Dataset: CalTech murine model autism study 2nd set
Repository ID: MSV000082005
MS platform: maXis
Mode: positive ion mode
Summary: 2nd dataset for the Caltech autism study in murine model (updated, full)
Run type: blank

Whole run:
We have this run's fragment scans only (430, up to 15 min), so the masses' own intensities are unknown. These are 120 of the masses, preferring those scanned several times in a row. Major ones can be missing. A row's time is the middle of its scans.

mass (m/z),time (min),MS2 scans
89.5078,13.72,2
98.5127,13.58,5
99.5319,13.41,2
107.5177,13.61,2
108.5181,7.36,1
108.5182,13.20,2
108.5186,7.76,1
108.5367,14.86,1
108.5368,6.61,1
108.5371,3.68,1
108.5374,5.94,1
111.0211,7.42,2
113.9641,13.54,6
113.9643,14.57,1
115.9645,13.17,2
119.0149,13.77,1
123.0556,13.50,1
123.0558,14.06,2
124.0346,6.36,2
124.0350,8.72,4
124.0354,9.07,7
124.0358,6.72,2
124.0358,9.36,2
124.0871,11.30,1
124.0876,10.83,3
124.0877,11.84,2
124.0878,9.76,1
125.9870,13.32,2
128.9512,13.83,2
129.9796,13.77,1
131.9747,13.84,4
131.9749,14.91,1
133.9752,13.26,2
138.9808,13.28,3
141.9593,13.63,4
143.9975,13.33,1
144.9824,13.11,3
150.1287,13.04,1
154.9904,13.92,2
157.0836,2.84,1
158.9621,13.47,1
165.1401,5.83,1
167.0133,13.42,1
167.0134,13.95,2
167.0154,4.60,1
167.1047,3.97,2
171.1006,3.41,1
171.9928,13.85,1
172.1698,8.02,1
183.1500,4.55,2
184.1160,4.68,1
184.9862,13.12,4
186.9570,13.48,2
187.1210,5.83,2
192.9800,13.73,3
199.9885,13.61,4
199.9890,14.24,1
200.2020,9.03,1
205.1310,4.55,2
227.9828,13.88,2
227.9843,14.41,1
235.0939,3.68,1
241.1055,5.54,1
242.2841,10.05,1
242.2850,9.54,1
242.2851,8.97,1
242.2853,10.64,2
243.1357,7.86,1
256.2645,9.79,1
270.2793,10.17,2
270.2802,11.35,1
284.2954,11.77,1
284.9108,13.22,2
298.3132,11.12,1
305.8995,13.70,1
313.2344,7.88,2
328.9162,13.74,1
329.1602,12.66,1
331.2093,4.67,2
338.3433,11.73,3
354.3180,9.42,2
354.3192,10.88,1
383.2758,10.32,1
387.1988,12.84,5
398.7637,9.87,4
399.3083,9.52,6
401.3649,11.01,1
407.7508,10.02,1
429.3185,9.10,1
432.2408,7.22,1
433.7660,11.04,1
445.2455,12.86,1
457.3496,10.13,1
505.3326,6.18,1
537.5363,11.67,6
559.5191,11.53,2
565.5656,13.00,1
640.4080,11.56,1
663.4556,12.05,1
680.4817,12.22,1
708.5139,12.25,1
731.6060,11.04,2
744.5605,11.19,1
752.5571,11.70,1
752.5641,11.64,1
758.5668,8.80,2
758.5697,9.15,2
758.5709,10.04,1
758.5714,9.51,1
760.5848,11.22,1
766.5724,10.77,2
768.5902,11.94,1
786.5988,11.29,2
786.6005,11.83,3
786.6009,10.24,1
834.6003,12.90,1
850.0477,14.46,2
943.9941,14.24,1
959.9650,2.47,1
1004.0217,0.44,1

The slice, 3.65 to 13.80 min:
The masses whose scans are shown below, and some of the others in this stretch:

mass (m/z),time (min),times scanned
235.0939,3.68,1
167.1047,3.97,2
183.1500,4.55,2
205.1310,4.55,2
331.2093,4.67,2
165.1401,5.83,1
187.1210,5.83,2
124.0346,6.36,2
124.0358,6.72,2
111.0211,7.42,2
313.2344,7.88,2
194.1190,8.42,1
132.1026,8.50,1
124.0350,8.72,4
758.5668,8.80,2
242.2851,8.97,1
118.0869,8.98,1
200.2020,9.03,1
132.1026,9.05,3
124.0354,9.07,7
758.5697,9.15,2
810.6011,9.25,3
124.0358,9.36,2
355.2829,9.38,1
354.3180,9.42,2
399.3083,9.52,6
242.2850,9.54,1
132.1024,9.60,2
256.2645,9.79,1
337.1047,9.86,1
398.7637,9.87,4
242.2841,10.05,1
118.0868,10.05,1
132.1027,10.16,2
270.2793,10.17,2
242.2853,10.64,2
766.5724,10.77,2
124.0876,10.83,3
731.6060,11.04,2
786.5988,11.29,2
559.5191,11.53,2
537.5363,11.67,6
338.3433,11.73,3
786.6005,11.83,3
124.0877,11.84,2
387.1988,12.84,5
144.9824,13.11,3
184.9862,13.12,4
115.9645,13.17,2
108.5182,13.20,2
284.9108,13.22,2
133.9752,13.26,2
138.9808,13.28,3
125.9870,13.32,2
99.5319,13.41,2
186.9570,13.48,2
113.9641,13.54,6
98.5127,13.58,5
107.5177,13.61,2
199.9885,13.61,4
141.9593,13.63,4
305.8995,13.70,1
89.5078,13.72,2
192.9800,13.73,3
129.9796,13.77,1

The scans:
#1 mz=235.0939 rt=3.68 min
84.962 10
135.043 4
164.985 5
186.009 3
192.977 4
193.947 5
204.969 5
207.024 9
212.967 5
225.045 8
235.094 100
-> Tentative composition C11H16NaO4+. Another ion of the same compound would help confirm this.

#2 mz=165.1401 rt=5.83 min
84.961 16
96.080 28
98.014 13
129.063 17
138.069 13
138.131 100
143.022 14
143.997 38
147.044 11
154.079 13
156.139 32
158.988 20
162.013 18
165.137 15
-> Tentative composition C10H17N2+. A better scan would help confirm this. Some main peaks are unassigned, so the spectrum may be mixed.

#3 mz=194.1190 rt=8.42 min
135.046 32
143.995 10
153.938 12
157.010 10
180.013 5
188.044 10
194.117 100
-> Tentative composition C11H16NO2+. A better scan would help confirm this.

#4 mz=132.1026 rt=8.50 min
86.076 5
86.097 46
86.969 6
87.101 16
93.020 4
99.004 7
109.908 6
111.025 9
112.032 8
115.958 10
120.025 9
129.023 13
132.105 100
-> Losses from the precursor: CH2O2 to 86.097.

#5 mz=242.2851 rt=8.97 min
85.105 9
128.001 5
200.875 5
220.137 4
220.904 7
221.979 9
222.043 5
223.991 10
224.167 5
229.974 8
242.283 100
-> Tentative composition C16H36N+.

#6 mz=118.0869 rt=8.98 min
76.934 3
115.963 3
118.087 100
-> Tentative composition C5H12NO2+. A better scan would help confirm this.

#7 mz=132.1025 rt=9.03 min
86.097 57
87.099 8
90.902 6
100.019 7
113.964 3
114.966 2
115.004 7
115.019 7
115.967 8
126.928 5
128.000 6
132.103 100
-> C6H14NO2+; most likely C6H13NO2 as [M+H]+. No structure assigned. Estimated probability 0.93. Class: Carboxylic acids and derivatives. A better scan would help confirm this.
Peak assignments:
m/z 86.097 C5H12N+ loss of CH2O2
m/z 132.103 C6H14NO2+ precursor
Ranked candidates for C6H13NO2 [M+H]+:
Leucine, CC(C)CC(N)C(=O)O (0.47)
Isoleucine, CCC(C)C(N)C(=O)O (0.06)
not listed (0.47)

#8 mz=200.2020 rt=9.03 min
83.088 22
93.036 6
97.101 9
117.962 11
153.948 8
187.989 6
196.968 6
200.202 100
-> Tentative composition C12H26NO+. A better scan would help confirm this.

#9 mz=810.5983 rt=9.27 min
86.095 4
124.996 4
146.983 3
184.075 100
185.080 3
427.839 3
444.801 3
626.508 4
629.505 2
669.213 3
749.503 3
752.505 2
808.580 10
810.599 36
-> C46H85NO8P+; most likely C46H84NO8P as [M+H]+. No structure assigned. Estimated probability 0.98. Class: Glycerophospholipids.

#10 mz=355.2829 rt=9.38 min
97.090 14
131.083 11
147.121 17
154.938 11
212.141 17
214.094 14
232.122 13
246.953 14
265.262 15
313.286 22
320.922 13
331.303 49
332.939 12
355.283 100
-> Tentative composition C21H39O4+. A better scan would help confirm this. Some main peaks are unassigned, so the spectrum may be mixed.

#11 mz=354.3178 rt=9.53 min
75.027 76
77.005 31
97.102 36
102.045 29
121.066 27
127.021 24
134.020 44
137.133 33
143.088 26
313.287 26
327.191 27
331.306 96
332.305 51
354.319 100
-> Unassigned.

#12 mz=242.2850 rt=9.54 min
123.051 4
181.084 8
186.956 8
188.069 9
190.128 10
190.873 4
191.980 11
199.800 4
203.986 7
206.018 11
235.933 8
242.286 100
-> Tentative composition C16H36N+.

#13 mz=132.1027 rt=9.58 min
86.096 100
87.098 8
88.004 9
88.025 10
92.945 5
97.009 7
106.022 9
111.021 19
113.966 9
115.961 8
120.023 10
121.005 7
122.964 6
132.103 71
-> C6H14NO2+; most likely C6H13NO2 as [M+H]+. No structure assigned. Estimated probability 0.93. Class: Carboxylic acids and derivatives. A better scan would help confirm this.
Peak assignments:
m/z 86.096 C5H12N+ loss of CH2O2
m/z 132.103 C6H14NO2+ precursor
Ranked candidates for C6H13NO2 [M+H]+:
Leucine, CC(C)CC(N)C(=O)O (0.39)
Isoleucine, CCC(C)C(N)C(=O)O (0.11)
not listed (0.50)

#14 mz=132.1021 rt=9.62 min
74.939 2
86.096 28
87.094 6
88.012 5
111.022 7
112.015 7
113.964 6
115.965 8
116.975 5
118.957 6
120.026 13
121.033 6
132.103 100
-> C6H14NO2+; most likely C6H13NO2 as [M+H]+. No structure assigned.

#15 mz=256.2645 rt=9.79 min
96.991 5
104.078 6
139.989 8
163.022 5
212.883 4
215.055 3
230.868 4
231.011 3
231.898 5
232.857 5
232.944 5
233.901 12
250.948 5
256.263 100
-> Tentative composition C16H34NO+. A better scan would help confirm this.

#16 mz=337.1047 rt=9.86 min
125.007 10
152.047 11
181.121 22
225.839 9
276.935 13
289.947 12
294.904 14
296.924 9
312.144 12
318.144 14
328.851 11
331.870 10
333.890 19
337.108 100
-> Tentative composition C18H18NaO5+.

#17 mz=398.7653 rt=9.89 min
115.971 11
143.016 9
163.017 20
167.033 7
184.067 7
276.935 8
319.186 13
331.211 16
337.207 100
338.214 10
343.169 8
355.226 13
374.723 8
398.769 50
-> Unknown.

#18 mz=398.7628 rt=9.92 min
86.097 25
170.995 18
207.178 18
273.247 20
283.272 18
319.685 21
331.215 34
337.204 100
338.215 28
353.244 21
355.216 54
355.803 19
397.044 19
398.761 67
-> No annotation.

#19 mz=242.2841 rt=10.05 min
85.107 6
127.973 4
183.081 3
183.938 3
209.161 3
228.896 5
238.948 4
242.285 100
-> Tentative composition C16H36N+.

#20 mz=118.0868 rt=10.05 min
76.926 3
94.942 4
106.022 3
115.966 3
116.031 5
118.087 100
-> Tentative composition C5H12NO2+.

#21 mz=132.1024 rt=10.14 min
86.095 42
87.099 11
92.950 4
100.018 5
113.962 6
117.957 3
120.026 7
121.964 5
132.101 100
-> C6H14NO2+; most likely C6H13NO2 as [M+H]+. No structure assigned. Estimated probability 0.92. Class: Carboxylic acids and derivatives. A better scan would help confirm this.
Peak assignments:
m/z 86.095 C5H12N+ loss of CH2O2
m/z 132.101 C6H14NO2+ precursor
Ranked candidates for C6H13NO2 [M+H]+:
Leucine, CC(C)CC(N)C(=O)O (0.16)
Isoleucine, CCC(C)C(N)C(=O)O (0.03)
not listed (0.81)

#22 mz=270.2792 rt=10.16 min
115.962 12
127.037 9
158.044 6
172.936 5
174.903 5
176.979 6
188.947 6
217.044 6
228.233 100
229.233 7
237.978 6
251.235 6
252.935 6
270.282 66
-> Tentative composition C17H36NO+. Estimated probability 0.85.
Peak assignments:
m/z 228.233 C14H30NO+ loss of C3H6
m/z 270.282 C17H36NO+ precursor
Ranked candidates for C17H35NO [M+H]+:
N-(propan-2-yl)tetradecanamide, CCCCCCCCCCCCCC(=O)NC(C)C (0.14)
12-methyl-N-propan-2-yltridecanamide, CC(C)CCCCCCCCCCC(=O)NC(C)C (0.05)
not listed (0.81)

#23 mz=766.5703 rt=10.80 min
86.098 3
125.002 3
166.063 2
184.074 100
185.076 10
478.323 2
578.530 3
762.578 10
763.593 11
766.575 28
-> Tentative composition C44H81NO7P+. Estimated probability 0.76. Class: Glycerophospholipids.
Peak assignments:
m/z 184.074 C5H15NO4P+
m/z 766.575 C44H81NO7P+ precursor

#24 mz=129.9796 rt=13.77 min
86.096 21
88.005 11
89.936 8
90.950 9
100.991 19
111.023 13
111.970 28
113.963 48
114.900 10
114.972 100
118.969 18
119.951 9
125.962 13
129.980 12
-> Losses from the precursor: H2O to 111.970.

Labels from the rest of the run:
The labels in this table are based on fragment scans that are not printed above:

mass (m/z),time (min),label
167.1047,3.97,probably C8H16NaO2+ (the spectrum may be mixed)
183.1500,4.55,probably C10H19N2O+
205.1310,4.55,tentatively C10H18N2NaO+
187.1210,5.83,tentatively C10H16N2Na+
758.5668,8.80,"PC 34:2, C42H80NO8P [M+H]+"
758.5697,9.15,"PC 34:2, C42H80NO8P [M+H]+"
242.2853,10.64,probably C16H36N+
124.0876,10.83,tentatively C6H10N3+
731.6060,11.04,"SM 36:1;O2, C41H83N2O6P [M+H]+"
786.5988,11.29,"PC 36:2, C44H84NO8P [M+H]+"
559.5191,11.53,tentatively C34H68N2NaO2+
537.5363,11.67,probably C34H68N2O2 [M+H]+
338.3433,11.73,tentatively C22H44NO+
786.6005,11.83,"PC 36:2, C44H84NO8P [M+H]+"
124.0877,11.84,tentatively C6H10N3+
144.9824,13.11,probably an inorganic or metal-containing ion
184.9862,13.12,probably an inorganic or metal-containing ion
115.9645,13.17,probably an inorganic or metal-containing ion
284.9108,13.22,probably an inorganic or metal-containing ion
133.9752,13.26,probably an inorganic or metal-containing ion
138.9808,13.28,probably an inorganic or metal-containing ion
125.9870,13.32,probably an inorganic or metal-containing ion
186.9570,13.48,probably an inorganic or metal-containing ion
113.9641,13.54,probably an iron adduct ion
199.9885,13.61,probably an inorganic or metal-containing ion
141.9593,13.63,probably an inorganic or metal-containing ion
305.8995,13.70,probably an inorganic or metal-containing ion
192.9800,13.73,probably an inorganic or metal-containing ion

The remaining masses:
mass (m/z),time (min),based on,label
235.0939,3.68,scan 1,tentatively C11H16NaO4+
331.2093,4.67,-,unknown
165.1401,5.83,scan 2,tentatively C10H17N2+ (the spectrum may be mixed)
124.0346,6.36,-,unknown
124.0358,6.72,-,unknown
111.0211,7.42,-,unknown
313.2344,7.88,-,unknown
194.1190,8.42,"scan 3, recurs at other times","tentatively C11H16NO2+ (perhaps background, or a peak's tail)"
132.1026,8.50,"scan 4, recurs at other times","unknown (perhaps background, or a peak's tail)"
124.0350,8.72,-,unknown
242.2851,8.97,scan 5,tentatively C16H36N+
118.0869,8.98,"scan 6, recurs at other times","tentatively C5H12NO2+ (perhaps background, or a peak's tail)"
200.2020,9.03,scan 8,tentatively C12H26NO+
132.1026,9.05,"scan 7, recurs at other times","probably C6H13NO2 [M+H]+ (perhaps background, or a peak's tail)"
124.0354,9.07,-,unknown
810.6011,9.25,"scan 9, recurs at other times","probably C46H84NO8P [M+H]+ (perhaps background, or a peak's tail)"
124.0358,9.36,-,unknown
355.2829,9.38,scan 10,tentatively C21H39O4+ (the spectrum may be mixed)
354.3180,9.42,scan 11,unknown
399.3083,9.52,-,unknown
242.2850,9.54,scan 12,tentatively C16H36N+
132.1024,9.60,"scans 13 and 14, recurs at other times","probably C6H13NO2 [M+H]+ (perhaps background, or a peak's tail)"
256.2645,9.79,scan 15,tentatively C16H34NO+
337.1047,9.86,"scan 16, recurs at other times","tentatively C18H18NaO5+ (perhaps background, or a peak's tail)"
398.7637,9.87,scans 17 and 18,unknown
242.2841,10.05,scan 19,tentatively C16H36N+
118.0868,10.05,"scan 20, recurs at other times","tentatively C5H12NO2+ (perhaps background, or a peak's tail)"
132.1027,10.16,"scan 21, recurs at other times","probably C6H13NO2 [M+H]+ (perhaps background, or a peak's tail)"
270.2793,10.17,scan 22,tentatively C17H36NO+
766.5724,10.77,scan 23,tentatively C44H81NO7P+
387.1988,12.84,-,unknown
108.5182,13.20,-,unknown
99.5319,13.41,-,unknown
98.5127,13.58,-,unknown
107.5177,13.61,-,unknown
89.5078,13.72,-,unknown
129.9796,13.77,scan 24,unknown